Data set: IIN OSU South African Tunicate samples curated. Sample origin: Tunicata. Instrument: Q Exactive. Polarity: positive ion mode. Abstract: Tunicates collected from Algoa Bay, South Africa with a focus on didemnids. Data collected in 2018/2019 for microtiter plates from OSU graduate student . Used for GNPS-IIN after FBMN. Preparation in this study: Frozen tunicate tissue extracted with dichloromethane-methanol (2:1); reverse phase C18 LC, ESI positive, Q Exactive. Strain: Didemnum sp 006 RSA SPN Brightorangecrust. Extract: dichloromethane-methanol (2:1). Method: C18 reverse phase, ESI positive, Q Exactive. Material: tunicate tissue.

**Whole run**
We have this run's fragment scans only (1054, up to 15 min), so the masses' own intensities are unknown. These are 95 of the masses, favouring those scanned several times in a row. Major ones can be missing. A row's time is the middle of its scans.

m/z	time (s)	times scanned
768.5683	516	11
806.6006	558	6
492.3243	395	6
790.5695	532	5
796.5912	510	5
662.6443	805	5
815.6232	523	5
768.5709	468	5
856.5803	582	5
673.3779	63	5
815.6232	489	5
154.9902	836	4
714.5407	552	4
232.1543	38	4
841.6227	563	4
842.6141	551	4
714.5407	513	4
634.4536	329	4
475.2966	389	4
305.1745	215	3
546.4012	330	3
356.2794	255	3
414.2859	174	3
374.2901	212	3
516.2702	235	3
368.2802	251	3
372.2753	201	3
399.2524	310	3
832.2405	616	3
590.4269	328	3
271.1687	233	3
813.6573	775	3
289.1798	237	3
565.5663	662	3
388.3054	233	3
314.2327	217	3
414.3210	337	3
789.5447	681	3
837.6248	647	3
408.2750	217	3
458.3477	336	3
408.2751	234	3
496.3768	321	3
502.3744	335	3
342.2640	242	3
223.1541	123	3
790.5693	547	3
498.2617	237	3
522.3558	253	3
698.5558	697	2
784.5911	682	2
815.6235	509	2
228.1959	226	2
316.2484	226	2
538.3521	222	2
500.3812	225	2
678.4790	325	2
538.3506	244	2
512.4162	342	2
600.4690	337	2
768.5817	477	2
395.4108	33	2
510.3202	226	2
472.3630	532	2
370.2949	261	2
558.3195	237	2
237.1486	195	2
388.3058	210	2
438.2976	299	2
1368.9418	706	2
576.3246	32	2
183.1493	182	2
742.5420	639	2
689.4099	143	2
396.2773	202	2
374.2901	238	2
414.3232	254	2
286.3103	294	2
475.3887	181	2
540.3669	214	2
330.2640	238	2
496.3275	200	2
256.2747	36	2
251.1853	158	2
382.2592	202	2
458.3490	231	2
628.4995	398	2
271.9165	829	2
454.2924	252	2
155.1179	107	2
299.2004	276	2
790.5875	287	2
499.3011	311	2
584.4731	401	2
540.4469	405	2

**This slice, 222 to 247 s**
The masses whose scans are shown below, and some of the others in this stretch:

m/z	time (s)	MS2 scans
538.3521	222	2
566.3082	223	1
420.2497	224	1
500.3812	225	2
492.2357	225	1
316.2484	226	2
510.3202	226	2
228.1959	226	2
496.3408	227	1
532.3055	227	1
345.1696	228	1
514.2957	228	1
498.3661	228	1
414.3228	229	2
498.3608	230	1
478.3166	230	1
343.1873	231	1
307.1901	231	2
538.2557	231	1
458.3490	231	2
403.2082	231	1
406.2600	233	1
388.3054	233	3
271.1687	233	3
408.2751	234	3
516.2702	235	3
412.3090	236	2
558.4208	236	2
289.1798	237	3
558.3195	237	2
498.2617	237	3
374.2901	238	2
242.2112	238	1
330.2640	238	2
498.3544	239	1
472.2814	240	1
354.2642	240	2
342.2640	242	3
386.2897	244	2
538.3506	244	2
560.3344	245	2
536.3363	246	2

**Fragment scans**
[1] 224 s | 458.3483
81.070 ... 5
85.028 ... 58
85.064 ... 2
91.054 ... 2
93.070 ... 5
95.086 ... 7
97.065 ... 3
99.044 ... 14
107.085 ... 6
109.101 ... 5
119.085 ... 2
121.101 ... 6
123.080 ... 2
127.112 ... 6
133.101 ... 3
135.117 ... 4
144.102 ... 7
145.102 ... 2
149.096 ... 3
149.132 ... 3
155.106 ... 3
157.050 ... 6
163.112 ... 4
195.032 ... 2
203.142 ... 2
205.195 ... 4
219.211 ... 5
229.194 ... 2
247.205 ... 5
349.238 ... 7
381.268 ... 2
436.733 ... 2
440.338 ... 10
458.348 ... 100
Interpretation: CAR 18:1;O2, C25H47NO6, [M+H]+; acylcarnitine by its class-specific fragments. The places of the oxygens and of any double bond are not determined.
Peak assignments: 81.070: C6H9+; 85.028: C4H5O2+; 93.070: C7H9+; 95.086: C7H11+; 97.065: C6H9O+; 99.044: C5H7O2+; 107.085: C8H11+; 109.101: C8H13+; 121.101: C9H13+; 123.080: C8H11O+; 127.112: C8H15O+; 133.101: C10H13+; 135.117: C10H15+; 144.102: C7H14NO2+; 145.102: C11H13+; 149.096: C10H13O+; 149.132: C11H17+; 155.106: C9H15O2+; 157.050: C7H9O4+; 163.112: C11H15O+; 205.195: C15H25+; 219.211: C16H27+; 247.205: C17H27O+; 440.338: C25H46NO5+ (loss of H2O); 458.348: C25H48NO6+ (precursor)

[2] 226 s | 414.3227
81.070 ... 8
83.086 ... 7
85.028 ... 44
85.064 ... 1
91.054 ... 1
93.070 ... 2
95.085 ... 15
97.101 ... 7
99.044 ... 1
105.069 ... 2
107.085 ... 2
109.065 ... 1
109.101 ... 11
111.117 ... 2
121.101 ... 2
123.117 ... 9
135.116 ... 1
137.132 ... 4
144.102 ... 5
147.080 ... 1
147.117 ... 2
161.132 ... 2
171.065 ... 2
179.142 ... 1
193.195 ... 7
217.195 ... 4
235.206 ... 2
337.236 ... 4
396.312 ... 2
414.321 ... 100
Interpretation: Lipid: CAR 16:1;O (C23H43NO5, [M+H]+).
Peak assignments: 81.070: C6H9+; 83.086: C6H11+; 85.028: C4H5O2+; 95.085: C7H11+; 97.101: C7H13+; 105.069: C8H9+; 107.085: C8H11+; 109.101: C8H13+; 111.117: C8H15+; 123.117: C9H15+; 137.132: C10H17+; 144.102: C7H14NO2+; 161.132: C12H17+; 193.195: C14H25+; 217.195: C16H25+; 235.206: C16H27O+; 337.236: C20H33O4+; 396.312: C23H42NO4+ (loss of H2O); 414.321: C23H44NO5+ (precursor)

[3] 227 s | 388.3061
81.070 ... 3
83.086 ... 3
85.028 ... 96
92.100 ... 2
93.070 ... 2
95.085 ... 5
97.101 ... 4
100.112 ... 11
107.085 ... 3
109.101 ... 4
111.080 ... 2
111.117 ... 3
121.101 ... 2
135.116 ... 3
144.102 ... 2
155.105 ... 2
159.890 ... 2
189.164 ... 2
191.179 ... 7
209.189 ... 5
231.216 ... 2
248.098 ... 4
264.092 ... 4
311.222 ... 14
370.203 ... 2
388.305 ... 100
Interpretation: Lipid: CAR 14:0;O (C21H41NO5, [M+H]+).
Peak assignments: 85.028: C4H5O2+; 95.085: C7H11+; 100.112: C6H14N+; 191.179: C14H23+; 209.189: C14H25O+; 311.222: C18H31O4+; 388.305: C21H42NO5+ (precursor)

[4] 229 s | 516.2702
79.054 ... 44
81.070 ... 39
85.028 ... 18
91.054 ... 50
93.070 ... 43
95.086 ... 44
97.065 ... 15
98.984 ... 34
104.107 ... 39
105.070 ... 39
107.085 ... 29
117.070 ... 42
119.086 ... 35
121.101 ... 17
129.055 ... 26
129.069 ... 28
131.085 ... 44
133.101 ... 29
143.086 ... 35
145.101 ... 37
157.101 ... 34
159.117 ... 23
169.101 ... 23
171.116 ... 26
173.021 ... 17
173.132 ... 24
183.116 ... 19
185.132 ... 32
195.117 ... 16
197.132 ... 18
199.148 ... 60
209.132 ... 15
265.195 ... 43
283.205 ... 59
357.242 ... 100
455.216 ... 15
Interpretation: Low-mass fragments fit 173.132 C13H17+, 171.116 C13H15+, 169.101 C13H13+, 159.117 C12H15+, 157.101 C12H13+, 145.101 C11H13+, 143.086 C11H11+, 133.101 C10H13+, 131.085 C10H11+, 129.069 C10H9+, 121.101 C9H13+, 119.086 C9H11+, 117.070 C9H9+, 107.085 C8H11+, 105.070 C8H9+, 104.107 C5H14NO+, 97.065 C6H9O+, 95.086 C7H11+, 93.070 C7H9+, 91.054 C7H7+, 85.028 C4H5O2+, 81.070 C6H9+, 79.054 C6H7+. Candidate ion formulas, none certain: C25H43NO8P+ 0.13; C27H38N3O7+ 0.12. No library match.

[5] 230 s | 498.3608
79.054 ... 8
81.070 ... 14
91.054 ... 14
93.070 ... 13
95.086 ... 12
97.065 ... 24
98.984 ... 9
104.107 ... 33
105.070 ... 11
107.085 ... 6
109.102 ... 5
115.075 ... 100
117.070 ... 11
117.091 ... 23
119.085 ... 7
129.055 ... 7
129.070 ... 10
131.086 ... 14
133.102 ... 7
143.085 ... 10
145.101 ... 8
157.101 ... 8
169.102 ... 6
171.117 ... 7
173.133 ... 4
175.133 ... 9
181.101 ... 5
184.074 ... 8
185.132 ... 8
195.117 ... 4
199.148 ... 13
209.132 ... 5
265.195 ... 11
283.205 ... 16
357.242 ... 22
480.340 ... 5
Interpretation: Composition C24H52NO9+; not identified further. This scan alone may not settle the call.
Peak assignments: 79.054: C6H7+; 81.070: C6H9+; 91.054: C7H7+; 93.070: C7H9+; 95.086: C7H11+; 97.065: C6H9O+; 105.070: C8H9+; 107.085: C8H11+; 109.102: C8H13+; 115.075: C6H11O2+; 117.070: C9H9+; 117.091: C6H13O2+; 119.085: C9H11+; 129.055: C6H9O3+; 129.070: C10H9+; 131.086: C10H11+; 133.102: C10H13+; 143.085: C11H11+; 145.101: C11H13+; 157.101: C12H13+; 169.102: C13H13+; 171.117: C13H15+; 173.133: C13H17+; 175.133: C9H19O3+; 181.101: C14H13+; 185.132: C14H17+; 195.117: C15H15+; 199.148: C15H19+; 209.132: C16H17+; 265.195: C20H25+

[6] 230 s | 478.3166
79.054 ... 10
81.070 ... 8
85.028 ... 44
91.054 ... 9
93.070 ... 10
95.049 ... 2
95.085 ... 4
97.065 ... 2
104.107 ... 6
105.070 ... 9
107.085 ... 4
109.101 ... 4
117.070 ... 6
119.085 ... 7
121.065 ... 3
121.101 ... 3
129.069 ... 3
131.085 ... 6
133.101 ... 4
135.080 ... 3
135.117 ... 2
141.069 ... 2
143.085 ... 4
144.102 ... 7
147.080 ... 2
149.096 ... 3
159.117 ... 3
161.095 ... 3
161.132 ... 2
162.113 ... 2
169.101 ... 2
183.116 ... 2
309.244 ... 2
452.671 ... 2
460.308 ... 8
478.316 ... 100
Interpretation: Composition C27H44NO6+; not identified further.
Peak assignments: 79.054: C6H7+; 81.070: C6H9+; 85.028: C4H5O2+; 91.054: C7H7+; 93.070: C7H9+; 95.049: C6H7O+; 95.085: C7H11+; 97.065: C6H9O+; 104.107: C5H14NO+; 105.070: C8H9+; 107.085: C8H11+; 109.101: C8H13+; 117.070: C9H9+; 119.085: C9H11+; 121.065: C8H9O+; 121.101: C9H13+; 129.069: C10H9+; 131.085: C10H11+; 133.101: C10H13+; 135.080: C9H11O+; 135.117: C10H15+; 141.069: C11H9+; 143.085: C11H11+; 144.102: C7H14NO2+; 147.080: C10H11O+; 149.096: C10H13O+; 159.117: C12H15+; 161.095: C11H13O+; 161.132: C12H17+; 169.101: C13H13+; 183.116: C14H15+; 309.244: C19H33O3+; 460.308: C27H42NO5+ (loss of H2O); 478.316: C27H44NO6+ (precursor)

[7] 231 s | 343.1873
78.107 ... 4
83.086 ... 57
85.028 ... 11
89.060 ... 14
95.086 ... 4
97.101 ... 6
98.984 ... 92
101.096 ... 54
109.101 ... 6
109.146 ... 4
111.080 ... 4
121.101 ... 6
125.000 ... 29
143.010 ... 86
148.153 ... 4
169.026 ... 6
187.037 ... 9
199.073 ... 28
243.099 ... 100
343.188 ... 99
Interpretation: [M+H]+ of C14H31O7P; best candidate, uncertain: bis(2-butoxyethyl) 2-hydroxyethyl phosphate, CCCCOCCOP(=O)(OCCO)OCCOCCCC. Likely class: Organic phosphoric acids and derivatives.
Peak assignments: 83.086: C6H11+; 85.028: C4H5O2+; 89.060: C4H9O2+; 95.086: C7H11+; 97.101: C7H13+; 98.984: H4O4P+; 101.096: C6H13O+; 109.101: C8H13+; 111.080: C7H11O+; 121.101: C9H13+; 125.000: C2H6O4P+; 143.010: C2H8O5P+; 169.026: C4H10O5P+; 187.037: C4H12O6P+; 199.073: C6H16O5P+; 243.099: C8H20O6P+; 343.188: C14H32O7P+ (precursor)
Ranked candidates for C14H31O7P [M+H]+: bis(2-butoxyethyl) 2-hydroxyethyl phosphate, CCCCOCCOP(=O)(OCCO)OCCOCCCC: 63%; CCCCOCCOCCOP(=O)(O)OCCOCCCC (in silico): 5%; not listed: 32%

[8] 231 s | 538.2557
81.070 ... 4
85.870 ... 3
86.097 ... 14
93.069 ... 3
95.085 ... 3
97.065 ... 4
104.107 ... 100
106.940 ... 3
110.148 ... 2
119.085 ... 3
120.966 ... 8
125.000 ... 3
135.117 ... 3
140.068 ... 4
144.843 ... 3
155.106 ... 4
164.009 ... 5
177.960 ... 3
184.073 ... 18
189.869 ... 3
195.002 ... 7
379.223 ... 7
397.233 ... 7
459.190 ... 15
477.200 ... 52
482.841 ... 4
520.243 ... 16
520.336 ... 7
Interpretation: Mass differences fit H2O to 520.243. Low-mass fragments fit 104.107 C5H14NO+, 86.097 C5H12N+. Candidate ion formulas, none certain: C29H36N3O7+ 0.25; C26H42ClNNaO7+ 0.11. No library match.

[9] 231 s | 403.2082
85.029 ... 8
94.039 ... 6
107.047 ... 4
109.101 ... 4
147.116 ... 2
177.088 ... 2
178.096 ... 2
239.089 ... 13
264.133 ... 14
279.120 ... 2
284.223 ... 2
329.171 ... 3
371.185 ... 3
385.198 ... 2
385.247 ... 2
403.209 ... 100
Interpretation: Mass differences fit H2O to 385.198. Low-mass fragments fit 147.116 C11H15+, 109.101 C8H13+, 85.029 C4H5O2+. Candidate ion formulas, none certain: C21H32NaO6+ 0.45. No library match.

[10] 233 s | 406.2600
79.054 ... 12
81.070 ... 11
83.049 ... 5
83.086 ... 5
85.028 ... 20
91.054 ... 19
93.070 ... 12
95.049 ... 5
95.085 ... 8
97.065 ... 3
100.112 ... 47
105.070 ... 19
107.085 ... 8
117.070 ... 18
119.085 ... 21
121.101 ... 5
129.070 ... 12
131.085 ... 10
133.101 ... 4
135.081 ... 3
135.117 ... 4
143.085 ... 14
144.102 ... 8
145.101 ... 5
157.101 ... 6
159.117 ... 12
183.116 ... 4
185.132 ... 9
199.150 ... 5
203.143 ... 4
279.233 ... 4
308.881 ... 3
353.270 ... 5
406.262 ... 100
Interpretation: Candidate ion formulas, none certain: C23H36NO5+ 0.64. Assuming C23H36NO5+: fragment formulas: 279.233 C18H31O2+, 203.143 C14H19O+, 185.132 C14H17+, 183.116 C14H15+, 159.117 C12H15+, 157.101 C12H13+, 145.101 C11H13+, 144.102 C7H14NO2+, 143.085 C11H11+, 135.117 C10H15+, 135.081 C9H11O+, 133.101 C10H13+, 131.085 C10H11+, 129.070 C10H9+, 121.101 C9H13+, 119.085 C9H11+, 117.070 C9H9+, 107.085 C8H11+, 105.070 C8H9+, 100.112 C6H14N+, 97.065 C6H9O+, 95.085 C7H11+, 95.049 C6H7O+, 93.070 C7H9+, 91.054 C7H7+, 85.028 C4H5O2+, 83.086 C6H11+, 83.049 C5H7O+, 81.070 C6H9+, 79.054 C6H7+. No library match. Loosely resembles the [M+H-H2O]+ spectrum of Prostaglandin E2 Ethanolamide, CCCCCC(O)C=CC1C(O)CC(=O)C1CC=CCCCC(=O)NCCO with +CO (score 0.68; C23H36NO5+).

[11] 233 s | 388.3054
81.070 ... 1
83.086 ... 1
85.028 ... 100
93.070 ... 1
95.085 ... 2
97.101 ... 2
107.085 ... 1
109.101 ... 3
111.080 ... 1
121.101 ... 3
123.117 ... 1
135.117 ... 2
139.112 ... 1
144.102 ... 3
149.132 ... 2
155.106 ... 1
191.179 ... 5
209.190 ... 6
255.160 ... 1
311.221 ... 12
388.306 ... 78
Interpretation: acylcarnitine; CAR 14:0;O; C21H41NO5; [M+H]+.
Peak assignments: 85.028: C4H5O2+; 191.179: C14H23+; 209.190: C14H25O+; 311.221: C18H31O4+; 388.306: C21H42NO5+ (precursor)

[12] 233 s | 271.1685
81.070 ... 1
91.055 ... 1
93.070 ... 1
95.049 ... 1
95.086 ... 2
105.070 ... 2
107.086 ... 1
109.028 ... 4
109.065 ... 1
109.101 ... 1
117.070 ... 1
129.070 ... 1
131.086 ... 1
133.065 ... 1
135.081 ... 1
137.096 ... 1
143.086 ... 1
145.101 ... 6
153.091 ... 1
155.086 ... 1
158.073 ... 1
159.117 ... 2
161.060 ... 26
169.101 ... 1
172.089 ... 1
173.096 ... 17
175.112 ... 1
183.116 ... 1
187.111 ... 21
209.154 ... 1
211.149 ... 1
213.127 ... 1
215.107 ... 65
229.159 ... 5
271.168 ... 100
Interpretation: Composition C18H23O2+; not identified further.
Peak assignments: 109.028: C6H5O2+; 145.101: C11H13+; 161.060: C10H9O2+; 173.096: C12H13O+ (loss of C6H10O); 187.111: C13H15O+ (loss of C5H8O); 215.107: C14H15O2+ (loss of C4H8); 229.159: C16H21O+ (loss of C2H2O); 271.168: C18H23O2+ (precursor)

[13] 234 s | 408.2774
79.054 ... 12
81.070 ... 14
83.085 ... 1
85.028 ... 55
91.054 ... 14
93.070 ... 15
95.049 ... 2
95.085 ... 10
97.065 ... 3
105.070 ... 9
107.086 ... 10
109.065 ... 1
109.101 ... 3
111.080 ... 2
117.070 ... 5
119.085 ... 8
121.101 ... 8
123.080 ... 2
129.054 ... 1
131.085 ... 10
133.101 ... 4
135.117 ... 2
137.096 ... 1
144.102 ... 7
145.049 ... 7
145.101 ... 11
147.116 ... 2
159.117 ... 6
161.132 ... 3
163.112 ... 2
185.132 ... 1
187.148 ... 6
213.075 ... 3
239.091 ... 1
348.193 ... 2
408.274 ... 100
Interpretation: Tentatively the lipid CAR 16:4;O (C23H37NO5, [M+H]+).
Peak assignments: 79.054: C6H7+; 81.070: C6H9+; 85.028: C4H5O2+; 91.054: C7H7+; 93.070: C7H9+; 95.085: C7H11+; 97.065: C6H9O+; 105.070: C8H9+; 107.086: C8H11+; 109.101: C8H13+; 117.070: C9H9+; 119.085: C9H11+; 121.101: C9H13+; 131.085: C10H11+; 133.101: C10H13+; 144.102: C7H14NO2+; 145.049: C6H9O4+; 145.101: C11H13+; 159.117: C12H15+; 161.132: C12H17+; 187.148: C14H19+; 213.075: C10H13O5+; 408.274: C23H38NO5+ (precursor)

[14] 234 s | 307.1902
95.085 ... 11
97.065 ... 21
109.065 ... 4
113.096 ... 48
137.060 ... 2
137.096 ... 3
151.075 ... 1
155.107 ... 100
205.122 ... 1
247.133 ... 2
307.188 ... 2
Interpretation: C18H27O4+; most likely C18H26O4 as [M+H]+. No structure assigned. Likely class: Prenol lipids.
Peak assignments: 95.085: C7H11+; 97.065: C6H9O+; 113.096: C7H13O+; 155.107: C9H15O2+; 307.188: C18H27O4+ (precursor)
Ranked candidates for C18H26O4 [M+H]+: CC(=O)C=CC=C(C)C(=O)CC12OC1(C)CC(O)CC2(C)C: 46%; CC(=O)C=CC=C(C)C(=O)CC12OC1(C)CCCC2(C)CO (in silico): 3%; not listed: 51%

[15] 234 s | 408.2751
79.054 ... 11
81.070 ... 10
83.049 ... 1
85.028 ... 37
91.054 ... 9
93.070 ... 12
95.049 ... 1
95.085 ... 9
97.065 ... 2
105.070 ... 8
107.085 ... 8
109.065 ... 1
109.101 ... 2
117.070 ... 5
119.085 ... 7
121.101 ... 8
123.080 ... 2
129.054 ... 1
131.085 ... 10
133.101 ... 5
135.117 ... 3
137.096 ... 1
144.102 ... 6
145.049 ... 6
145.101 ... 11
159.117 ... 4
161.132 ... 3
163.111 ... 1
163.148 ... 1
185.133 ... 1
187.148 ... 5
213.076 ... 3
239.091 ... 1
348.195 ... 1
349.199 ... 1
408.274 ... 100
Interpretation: Lipid: CAR 16:4;O (C23H37NO5, [M+H]+).
Peak assignments: 79.054: C6H7+; 81.070: C6H9+; 85.028: C4H5O2+; 91.054: C7H7+; 93.070: C7H9+; 95.049: C6H7O+; 95.085: C7H11+; 97.065: C6H9O+; 105.070: C8H9+; 107.085: C8H11+; 109.101: C8H13+; 117.070: C9H9+; 119.085: C9H11+; 121.101: C9H13+; 123.080: C8H11O+; 131.085: C10H11+; 133.101: C10H13+; 135.117: C10H15+; 144.102: C7H14NO2+; 145.049: C6H9O4+; 145.101: C11H13+; 159.117: C12H15+; 161.132: C12H17+; 187.148: C14H19+; 213.076: C10H13O5+; 408.274: C23H38NO5+ (precursor)

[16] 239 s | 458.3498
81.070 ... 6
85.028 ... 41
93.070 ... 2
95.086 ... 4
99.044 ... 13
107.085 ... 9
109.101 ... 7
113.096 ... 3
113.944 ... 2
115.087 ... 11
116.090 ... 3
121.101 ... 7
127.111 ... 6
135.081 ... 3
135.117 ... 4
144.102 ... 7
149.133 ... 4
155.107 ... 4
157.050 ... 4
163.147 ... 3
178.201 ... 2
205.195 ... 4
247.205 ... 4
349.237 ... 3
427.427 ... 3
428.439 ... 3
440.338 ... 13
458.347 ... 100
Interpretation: Level 3: CAR 18:1;O2 | C25H47NO6 | [M+H]+. Only the carbons, unsaturation and extra oxygens of the chain are known.
Peak assignments: 81.070: C6H9+; 85.028: C4H5O2+; 93.070: C7H9+; 95.086: C7H11+; 99.044: C5H7O2+; 107.085: C8H11+; 109.101: C8H13+; 113.096: C7H13O+; 121.101: C9H13+; 127.111: C8H15O+; 135.081: C9H11O+; 135.117: C10H15+; 144.102: C7H14NO2+; 149.133: C11H17+; 155.107: C9H15O2+; 157.050: C7H9O4+; 163.147: C12H19+; 205.195: C15H25+; 247.205: C17H27O+; 440.338: C25H46NO5+ (loss of H2O); 458.347: C25H48NO6+ (precursor)

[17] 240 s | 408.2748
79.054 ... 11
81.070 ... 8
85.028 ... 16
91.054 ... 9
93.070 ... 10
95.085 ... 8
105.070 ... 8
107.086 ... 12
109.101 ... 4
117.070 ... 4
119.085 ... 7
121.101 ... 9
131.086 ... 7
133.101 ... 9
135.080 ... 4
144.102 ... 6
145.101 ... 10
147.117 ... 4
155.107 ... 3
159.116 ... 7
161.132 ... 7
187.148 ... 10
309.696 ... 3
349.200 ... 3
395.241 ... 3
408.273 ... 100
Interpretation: CAR 16:4;O, C23H37NO5, [M+H]+; acylcarnitine by its class-specific fragments. The places of the oxygens and of any double bond are not determined.
Peak assignments: 79.054: C6H7+; 81.070: C6H9+; 85.028: C4H5O2+; 91.054: C7H7+; 93.070: C7H9+; 95.085: C7H11+; 105.070: C8H9+; 107.086: C8H11+; 109.101: C8H13+; 117.070: C9H9+; 119.085: C9H11+; 121.101: C9H13+; 131.086: C10H11+; 133.101: C10H13+; 135.080: C9H11O+; 144.102: C7H14NO2+; 145.101: C11H13+; 147.117: C11H15+; 155.107: C9H15O2+; 159.116: C12H15+; 161.132: C12H17+; 187.148: C14H19+; 349.200: C20H29O5+ (loss of C3H9N); 408.273: C23H38NO5+ (precursor)

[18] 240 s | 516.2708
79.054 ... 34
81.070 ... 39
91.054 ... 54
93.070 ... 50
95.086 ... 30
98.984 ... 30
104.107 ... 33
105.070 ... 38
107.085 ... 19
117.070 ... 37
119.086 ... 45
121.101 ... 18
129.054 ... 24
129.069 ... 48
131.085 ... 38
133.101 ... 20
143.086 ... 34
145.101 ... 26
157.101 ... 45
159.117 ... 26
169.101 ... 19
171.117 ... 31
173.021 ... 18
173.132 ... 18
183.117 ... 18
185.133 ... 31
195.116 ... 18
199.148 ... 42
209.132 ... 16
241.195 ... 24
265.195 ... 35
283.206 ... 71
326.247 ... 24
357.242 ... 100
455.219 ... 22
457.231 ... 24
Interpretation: Tentatively the lipid LPE 20:5;O (C25H42NO8P, [M+H]+). This scan alone may not settle the call.
Peak assignments: 79.054: C6H7+; 81.070: C6H9+; 91.054: C7H7+; 93.070: C7H9+; 95.086: C7H11+; 98.984: H4O4P+; 104.107: C5H14NO+; 105.070: C8H9+; 107.085: C8H11+; 117.070: C9H9+; 119.086: C9H11+; 121.101: C9H13+; 129.054: C6H9O3+; 129.069: C10H9+; 131.085: C10H11+; 133.101: C10H13+; 143.086: C11H11+; 145.101: C11H13+; 157.101: C12H13+; 159.117: C12H15+; 169.101: C13H13+; 171.117: C13H15+; 173.021: C3H10O6P+; 173.132: C13H17+; 183.117: C14H15+; 185.133: C14H17+; 195.116: C15H15+; 199.148: C15H19+; 209.132: C16H17+; 241.195: C18H25+; 265.195: C20H25+; 283.206: C20H27O+; 326.247: C22H32NO+; 357.242: C23H33O3+; 455.219: C23H36O7P+ (loss of C2H7NO)

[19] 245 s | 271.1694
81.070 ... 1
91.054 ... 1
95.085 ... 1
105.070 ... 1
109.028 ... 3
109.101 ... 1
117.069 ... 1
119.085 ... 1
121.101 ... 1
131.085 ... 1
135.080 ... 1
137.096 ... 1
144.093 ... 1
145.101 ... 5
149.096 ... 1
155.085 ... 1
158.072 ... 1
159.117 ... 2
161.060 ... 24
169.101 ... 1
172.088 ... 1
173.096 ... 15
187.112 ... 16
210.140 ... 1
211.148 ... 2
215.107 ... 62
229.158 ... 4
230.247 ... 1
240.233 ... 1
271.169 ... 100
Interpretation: Composition C18H23O2+; not identified further.
Peak assignments: 109.028: C6H5O2+; 145.101: C11H13+; 161.060: C10H9O2+; 173.096: C12H13O+ (loss of C6H10O); 187.112: C13H15O+ (loss of C5H8O); 215.107: C14H15O2+ (loss of C4H8); 229.158: C16H21O+ (loss of C2H2O); 271.169: C18H23O2+ (precursor)

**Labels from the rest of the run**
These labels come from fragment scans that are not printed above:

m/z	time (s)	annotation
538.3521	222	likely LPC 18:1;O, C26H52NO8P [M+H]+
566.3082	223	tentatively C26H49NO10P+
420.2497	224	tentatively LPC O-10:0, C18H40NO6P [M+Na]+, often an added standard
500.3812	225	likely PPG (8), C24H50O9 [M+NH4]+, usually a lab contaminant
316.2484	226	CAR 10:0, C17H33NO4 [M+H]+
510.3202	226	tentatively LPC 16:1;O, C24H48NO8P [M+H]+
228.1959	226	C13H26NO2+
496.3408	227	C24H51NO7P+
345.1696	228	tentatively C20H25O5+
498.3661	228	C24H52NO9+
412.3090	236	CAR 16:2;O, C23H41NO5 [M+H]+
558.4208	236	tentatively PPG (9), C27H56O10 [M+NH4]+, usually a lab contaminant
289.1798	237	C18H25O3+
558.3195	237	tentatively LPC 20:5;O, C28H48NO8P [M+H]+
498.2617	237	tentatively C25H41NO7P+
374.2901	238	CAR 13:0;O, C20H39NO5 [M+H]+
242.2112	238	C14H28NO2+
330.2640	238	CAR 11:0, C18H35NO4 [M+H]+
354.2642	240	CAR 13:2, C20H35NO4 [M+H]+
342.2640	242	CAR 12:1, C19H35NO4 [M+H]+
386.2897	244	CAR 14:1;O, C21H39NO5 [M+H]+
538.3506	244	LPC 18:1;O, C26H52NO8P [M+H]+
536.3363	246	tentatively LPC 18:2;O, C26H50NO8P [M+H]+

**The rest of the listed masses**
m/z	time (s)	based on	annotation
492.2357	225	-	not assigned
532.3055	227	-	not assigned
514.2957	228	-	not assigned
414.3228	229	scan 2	CAR 16:1;O, C23H43NO5 [M+H]+
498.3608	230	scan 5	probably C24H52NO9+
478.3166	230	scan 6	C27H44NO6+
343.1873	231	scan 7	tentatively bis(2-butoxyethyl) 2-hydroxyethyl phosphate, C14H31O7P [M+H]+, usually a lab contaminant
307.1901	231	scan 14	probably C18H26O4 [M+H]+
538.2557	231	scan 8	not assigned
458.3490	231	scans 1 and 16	CAR 18:1;O2, C25H47NO6 [M+H]+
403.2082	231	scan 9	not assigned
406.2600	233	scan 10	not assigned
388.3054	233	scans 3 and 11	CAR 14:0;O, C21H41NO5 [M+H]+
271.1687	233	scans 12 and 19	C18H23O2+
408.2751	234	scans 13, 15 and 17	CAR 16:4;O, C23H37NO5 [M+H]+
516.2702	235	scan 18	tentatively LPE 20:5;O, C25H42NO8P [M+H]+
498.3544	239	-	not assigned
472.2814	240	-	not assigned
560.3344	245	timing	probably [M+Na]+ of the molecule that gives 538.3506 (LPC 18:1;O)

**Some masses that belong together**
- At 244 s, 2 masses probably come from one molecule, LPC 18:1;O (C26H52NO8P): 538.3506 [M+H]+ and 560.3344 [M+Na]+.